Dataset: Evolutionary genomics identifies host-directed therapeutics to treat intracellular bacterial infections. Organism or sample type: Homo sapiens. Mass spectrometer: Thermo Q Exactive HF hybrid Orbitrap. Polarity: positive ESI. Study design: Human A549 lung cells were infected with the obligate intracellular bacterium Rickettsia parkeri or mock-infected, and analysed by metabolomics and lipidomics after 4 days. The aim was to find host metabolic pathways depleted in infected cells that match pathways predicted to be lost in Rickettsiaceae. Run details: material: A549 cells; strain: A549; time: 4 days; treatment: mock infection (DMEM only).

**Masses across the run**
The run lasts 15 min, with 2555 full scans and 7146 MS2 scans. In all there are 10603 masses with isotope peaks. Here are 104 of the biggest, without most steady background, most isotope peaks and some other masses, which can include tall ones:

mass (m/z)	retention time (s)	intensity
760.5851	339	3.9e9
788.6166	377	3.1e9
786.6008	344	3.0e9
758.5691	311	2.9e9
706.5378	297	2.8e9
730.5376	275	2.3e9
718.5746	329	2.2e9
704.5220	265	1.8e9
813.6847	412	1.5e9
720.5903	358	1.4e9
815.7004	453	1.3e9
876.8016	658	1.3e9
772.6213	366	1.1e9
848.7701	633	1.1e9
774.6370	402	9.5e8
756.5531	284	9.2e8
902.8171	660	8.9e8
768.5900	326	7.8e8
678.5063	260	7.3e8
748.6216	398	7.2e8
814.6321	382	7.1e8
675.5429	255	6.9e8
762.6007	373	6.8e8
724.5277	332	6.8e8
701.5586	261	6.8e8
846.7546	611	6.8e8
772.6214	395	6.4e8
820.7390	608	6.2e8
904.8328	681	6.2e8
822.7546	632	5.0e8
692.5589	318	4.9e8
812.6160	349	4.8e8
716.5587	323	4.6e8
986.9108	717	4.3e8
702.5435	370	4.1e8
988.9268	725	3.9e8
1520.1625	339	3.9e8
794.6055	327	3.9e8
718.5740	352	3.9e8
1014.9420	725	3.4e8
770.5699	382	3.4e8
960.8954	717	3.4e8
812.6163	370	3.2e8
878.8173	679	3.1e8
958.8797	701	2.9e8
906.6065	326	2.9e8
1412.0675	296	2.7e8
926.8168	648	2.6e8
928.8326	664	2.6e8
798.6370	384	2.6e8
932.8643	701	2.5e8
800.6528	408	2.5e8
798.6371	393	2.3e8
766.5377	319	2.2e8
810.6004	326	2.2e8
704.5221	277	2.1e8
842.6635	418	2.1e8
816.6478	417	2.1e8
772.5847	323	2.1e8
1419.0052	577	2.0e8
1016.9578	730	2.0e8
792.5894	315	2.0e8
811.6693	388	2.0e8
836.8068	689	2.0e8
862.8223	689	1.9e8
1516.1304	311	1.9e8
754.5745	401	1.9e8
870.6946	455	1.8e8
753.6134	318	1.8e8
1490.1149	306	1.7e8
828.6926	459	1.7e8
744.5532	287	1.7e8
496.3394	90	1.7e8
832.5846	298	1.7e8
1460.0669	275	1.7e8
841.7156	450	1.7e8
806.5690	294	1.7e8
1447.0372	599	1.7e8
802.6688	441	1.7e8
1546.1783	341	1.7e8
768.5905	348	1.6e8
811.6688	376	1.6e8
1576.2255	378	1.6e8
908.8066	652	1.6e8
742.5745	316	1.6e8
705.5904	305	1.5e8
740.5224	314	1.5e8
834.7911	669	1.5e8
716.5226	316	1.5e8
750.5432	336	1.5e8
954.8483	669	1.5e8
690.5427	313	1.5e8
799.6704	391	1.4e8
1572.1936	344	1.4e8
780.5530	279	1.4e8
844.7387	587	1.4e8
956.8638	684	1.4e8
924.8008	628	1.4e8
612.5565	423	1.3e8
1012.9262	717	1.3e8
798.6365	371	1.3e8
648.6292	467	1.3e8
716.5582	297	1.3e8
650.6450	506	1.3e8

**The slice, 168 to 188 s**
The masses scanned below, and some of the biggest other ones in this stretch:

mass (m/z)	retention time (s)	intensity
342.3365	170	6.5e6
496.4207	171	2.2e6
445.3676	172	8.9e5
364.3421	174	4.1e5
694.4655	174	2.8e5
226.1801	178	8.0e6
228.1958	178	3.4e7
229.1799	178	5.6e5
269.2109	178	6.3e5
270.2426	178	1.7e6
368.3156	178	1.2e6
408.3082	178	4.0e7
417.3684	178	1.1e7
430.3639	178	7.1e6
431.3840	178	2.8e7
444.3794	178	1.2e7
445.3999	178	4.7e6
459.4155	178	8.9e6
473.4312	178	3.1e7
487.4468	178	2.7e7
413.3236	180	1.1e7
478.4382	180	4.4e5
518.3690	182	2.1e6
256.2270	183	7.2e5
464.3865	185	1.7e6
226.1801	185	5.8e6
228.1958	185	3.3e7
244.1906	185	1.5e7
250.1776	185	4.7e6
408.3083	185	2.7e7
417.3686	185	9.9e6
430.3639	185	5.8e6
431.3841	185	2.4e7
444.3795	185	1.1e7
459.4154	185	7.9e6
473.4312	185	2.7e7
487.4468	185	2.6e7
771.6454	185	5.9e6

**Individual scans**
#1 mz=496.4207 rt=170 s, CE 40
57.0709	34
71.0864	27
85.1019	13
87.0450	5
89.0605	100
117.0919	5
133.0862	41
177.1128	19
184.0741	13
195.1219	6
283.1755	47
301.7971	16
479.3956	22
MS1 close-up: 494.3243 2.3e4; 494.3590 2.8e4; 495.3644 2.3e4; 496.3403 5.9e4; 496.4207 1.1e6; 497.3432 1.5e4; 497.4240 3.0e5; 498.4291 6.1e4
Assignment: C26H58NO7+; most likely C26H54O7 as [M+NH4]+. No structure assigned. (p = 0.97). Likely class: Organooxygen compounds.
Possible structures for C26H54O7 [M+NH4]+ (probability): 3,6,9,12,15,18-Hexaoxadotriacontan-1-ol, CCCCCCCCCCCCCCOCCOCCOCCOCCOCCOCCO, p=0.55; not listed, p=0.45
Assigned peaks: 479.3956 C26H55O7+ (NH3 lost); 117.0919 C6H13O2+; 87.0450 C4H7O2+; 85.1019 C6H13+; 71.0864 C5H11+; 57.0709 C4H9+

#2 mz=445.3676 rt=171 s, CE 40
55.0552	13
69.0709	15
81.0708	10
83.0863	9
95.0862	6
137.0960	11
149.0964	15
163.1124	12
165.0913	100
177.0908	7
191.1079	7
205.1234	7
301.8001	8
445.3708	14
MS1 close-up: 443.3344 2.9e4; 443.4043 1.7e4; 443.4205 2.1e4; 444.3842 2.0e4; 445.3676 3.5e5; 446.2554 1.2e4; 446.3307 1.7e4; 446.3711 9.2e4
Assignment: Composition C29H49O3+; not identified further. (p = 1.00).
Assigned peaks: 445.3708 precursor; 205.1234 C13H17O2+; 191.1079 C12H15O2+; 165.0913 C10H13O2+; 163.1124 C11H15O+; 149.0964 C10H13O+; 137.0960 C9H13O+; 95.0862 C7H11+; 83.0863 C6H11+; 81.0708 C6H9+; 69.0709 C5H9+; 55.0552 C4H7+

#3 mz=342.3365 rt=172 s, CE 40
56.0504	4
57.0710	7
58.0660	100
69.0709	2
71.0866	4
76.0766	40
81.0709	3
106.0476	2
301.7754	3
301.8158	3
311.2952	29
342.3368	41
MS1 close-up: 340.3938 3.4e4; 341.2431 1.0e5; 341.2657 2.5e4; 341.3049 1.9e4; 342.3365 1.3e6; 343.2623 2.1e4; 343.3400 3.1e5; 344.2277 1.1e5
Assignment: C21H44NO2+; most likely C21H43NO2 as [M+H]+. No structure assigned. (p = 0.99).
Possible structures for C21H43NO2 [M+H]+ (probability): N-(2-hydroxyethyl)-N-methyloctadecanamide, CCCCCCCCCCCCCCCCCC(=O)N(C)CCO, p=0.07; 2-(methylamino)ethyl octadecanoate, CCCCCCCCCCCCCCCCCC(=O)OCCNC, p=0.03; not listed, p=0.90
Assigned peaks: 342.3368 precursor; 311.2952 C20H39O2+ (CH5N lost); 76.0766 C3H10NO+; 58.0660 C3H8N+; 57.0710 C4H9+

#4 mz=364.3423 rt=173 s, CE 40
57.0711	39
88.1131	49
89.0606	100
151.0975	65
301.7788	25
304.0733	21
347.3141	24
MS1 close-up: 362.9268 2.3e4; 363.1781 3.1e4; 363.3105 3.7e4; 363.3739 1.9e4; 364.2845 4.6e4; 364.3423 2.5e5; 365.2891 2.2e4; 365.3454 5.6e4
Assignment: Composition C20H46NO4+; not identified further. (p = 0.91).
Assigned peaks: 151.0975 C6H15O4+; 57.0711 C4H9+

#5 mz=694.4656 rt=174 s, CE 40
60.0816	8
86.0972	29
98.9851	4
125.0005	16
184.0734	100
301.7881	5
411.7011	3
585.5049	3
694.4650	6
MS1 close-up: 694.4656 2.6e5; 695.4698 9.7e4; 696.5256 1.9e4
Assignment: Lipid PC 27:1;O2 (C35H69NO10P, [M]+); chains and positions are not fixed. (p = 0.94).
Assigned peaks: 694.4650 precursor; 125.0005 C2H6O4P+; 86.0972 C5H12N+; 60.0816 C3H10N+

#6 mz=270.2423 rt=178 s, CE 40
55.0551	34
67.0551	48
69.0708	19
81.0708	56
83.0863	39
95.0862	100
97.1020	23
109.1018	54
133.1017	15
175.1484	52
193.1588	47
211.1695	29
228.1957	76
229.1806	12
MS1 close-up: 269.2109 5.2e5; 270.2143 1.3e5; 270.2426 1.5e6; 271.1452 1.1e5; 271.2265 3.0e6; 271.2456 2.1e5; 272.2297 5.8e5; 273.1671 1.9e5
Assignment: Composition C16H32NO2+; not identified further. (p = 0.90).
Assigned peaks: 175.1484 C13H19+; 133.1017 C10H13+; 109.1018 C8H13+ (C8H19NO2 lost); 97.1020 C7H13+ (C9H19NO2 lost); 95.0862 C7H11+ (C9H21NO2 lost); 83.0863 C6H11+ (C10H21NO2 lost); 81.0708 C6H9+ (C10H23NO2 lost); 69.0708 C5H9+; 67.0551 C5H7+; 55.0551 C4H7+

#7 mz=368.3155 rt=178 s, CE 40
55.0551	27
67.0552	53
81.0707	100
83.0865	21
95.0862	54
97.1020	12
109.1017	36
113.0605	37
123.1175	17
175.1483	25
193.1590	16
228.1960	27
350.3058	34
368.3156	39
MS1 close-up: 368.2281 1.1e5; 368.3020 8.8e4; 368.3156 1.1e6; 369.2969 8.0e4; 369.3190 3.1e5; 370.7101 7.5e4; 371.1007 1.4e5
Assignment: Composition C22H42NO3+; not identified further. (p = 0.98).
Assigned peaks: 368.3156 precursor; 193.1590 C13H21O+ (C9H21NO2 lost); 175.1483 C13H19+; 123.1175 C9H15+; 113.0605 C6H9O2+; 109.1017 C8H13+; 97.1020 C7H13+; 95.0862 C7H11+; 83.0865 C6H11+; 81.0707 C6H9+; 67.0552 C5H7+; 55.0551 C4H7+

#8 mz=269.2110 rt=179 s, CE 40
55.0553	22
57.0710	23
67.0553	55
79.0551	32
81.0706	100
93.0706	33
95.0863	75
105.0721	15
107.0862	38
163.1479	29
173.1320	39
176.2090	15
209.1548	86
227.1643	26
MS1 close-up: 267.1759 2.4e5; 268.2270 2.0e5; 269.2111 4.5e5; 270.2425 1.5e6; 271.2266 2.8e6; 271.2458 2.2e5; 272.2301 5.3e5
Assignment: Composition C16H29O3+; not identified further. (p = 0.97).
Assigned peaks: 209.1548 C13H21O2+ (C3H8O lost); 107.0862 C8H11+ (C8H18O3 lost); 95.0863 C7H11+ (C9H18O3 lost); 93.0706 C7H9+ (C9H20O3 lost); 81.0706 C6H9+ (C10H20O3 lost); 79.0551 C6H7+ (C10H22O3 lost); 67.0553 C5H7+; 57.0710 C4H9+; 55.0553 C4H7+

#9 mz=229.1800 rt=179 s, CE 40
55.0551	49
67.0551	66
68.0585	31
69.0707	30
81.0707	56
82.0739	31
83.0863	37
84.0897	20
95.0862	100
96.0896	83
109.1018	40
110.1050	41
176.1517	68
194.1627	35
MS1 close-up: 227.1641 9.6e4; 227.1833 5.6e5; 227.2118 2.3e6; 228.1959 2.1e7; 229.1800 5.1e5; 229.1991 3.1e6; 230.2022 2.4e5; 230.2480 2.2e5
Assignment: C13H25O3+; most likely C13H24O3 as [M+H]+. No structure assigned. The spectrum may be mixed.

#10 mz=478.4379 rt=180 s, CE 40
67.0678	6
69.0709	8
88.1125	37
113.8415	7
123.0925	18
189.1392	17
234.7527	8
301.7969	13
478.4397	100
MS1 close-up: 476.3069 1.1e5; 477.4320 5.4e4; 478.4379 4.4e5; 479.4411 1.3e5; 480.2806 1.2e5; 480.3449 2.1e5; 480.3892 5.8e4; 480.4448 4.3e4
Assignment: Formula candidates: C29H56N3O2+ 0.12. By mass alone: 123.0925 C7H11N2+, 88.1125 C5H14N+, 69.0709 C5H9+.

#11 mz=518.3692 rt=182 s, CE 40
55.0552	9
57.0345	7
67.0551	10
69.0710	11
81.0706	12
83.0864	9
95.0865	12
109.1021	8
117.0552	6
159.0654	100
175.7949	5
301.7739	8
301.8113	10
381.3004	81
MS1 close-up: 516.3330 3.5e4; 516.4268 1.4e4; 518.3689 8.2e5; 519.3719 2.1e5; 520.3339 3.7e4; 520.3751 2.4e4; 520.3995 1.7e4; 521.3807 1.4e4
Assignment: C27H52NO8+; most likely C27H48O8 as [M+NH4]+. No structure assigned. (p = 0.96).
Possible structures for C27H48O8 [M+NH4]+ (probability): 2,3-diacetyloxypropyl 12-acetyloxyoctadecanoate, CCCCCCC(CCCCCCCCCCC(=O)OCC(COC(C)=O)OC(C)=O)OC(C)=O, p=0.45; 1,3-diacetyloxypropan-2-yl 12-acetyloxyoctadecanoate, CCCCCCC(CCCCCCCCCCC(=O)OC(COC(C)=O)COC(C)=O)OC(C)=O, p=0.07; CCCCCCCC(CCCCCCCCCC(=O)OCC(COC(C)=O)OC(C)=O)OC(C)=O, p=0.06; 2,3-diacetyloxypropyl 9-acetyloxyoctadecanoate, CCCCCCCCCC(CCCCCCCC(=O)OCC(COC(C)=O)OC(C)=O)OC(C)=O, p=0.04; 1,3-diacetyloxypropan-2-yl 10-acetyloxyoctadecanoate, CCCCCCCCC(CCCCCCCCC(=O)OC(COC(C)=O)COC(C)=O)OC(C)=O, p=0.03; not listed, p=0.35
Assigned peaks: 159.0654 C7H11O4+; 117.0552 C5H9O3+; 109.1021 C8H13+; 95.0865 C7H11+; 83.0864 C6H11+; 81.0706 C6H9+; 69.0710 C5H9+; 67.0551 C5H7+; 57.0345 C3H5O+; 55.0552 C4H7+

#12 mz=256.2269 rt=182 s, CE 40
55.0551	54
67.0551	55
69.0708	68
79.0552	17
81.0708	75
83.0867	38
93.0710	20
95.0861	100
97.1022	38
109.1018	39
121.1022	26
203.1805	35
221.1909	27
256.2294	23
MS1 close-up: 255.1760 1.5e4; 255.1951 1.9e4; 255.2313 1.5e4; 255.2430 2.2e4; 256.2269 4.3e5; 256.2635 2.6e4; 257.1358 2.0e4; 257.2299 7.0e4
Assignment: C15H30NO2+; most likely C15H26O2 as [M+NH4]+. No structure assigned. (p = 0.86).
Assigned peaks: 256.2294 precursor; 221.1909 C15H25O+ (H2O + NH3 lost); 203.1805 C15H23+ (2 H2O + NH3 lost); 121.1022 C9H13+; 109.1018 C8H13+ (C7H17NO2 lost); 97.1022 C7H13+ (C8H17NO2 lost); 95.0861 C7H11+ (C8H19NO2 lost); 93.0710 C7H9+; 83.0867 C6H11+ (C9H19NO2 lost); 81.0708 C6H9+ (C9H21NO2 lost); 79.0552 C6H7+; 69.0708 C5H9+ (C10H21NO2 lost); 67.0551 C5H7+ (C10H23NO2 lost); 55.0551 C4H7+

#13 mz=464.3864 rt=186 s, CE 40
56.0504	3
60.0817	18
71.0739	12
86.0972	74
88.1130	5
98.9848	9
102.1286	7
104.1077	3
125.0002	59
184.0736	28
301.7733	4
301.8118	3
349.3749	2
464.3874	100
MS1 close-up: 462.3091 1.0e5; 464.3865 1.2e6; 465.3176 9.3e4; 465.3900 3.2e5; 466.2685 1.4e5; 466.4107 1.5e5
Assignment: Composition C25H55NO4P+; not identified further. (p = 1.00).
Assigned peaks: 464.3874 precursor; 184.0736 C5H15NO4P+; 125.0002 C2H6O4P+; 104.1077 C5H14NO+; 102.1286 C6H16N+; 98.9848 H4O4P+; 88.1130 C5H14N+; 86.0972 C5H12N+; 60.0817 C3H10N+

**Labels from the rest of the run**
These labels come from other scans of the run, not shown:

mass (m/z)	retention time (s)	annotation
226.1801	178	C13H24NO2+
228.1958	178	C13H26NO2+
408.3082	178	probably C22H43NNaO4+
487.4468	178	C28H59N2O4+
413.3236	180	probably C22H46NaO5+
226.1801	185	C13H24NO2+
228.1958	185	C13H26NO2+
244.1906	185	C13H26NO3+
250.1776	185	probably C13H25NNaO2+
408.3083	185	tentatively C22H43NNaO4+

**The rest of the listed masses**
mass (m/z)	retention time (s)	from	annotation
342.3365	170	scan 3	probably C21H43NO2 [M+H]+
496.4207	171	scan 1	probably C26H54O7 [M+NH4]+
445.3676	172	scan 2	C29H49O3+
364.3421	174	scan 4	C20H46NO4+
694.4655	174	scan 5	PC 27:1;O2, C35H69NO10P [M]+
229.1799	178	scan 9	probably C13H24O3 [M+H]+ (the spectrum may be mixed)
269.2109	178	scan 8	C16H29O3+
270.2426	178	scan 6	C16H32NO2+
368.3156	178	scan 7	C22H42NO3+
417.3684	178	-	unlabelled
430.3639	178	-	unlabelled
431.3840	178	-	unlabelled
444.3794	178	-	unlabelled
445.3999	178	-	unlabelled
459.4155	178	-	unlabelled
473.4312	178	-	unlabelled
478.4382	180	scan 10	unlabelled
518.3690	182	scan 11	probably C27H48O8 [M+NH4]+
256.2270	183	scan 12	probably C15H26O2 [M+NH4]+
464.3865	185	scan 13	C25H55NO4P+
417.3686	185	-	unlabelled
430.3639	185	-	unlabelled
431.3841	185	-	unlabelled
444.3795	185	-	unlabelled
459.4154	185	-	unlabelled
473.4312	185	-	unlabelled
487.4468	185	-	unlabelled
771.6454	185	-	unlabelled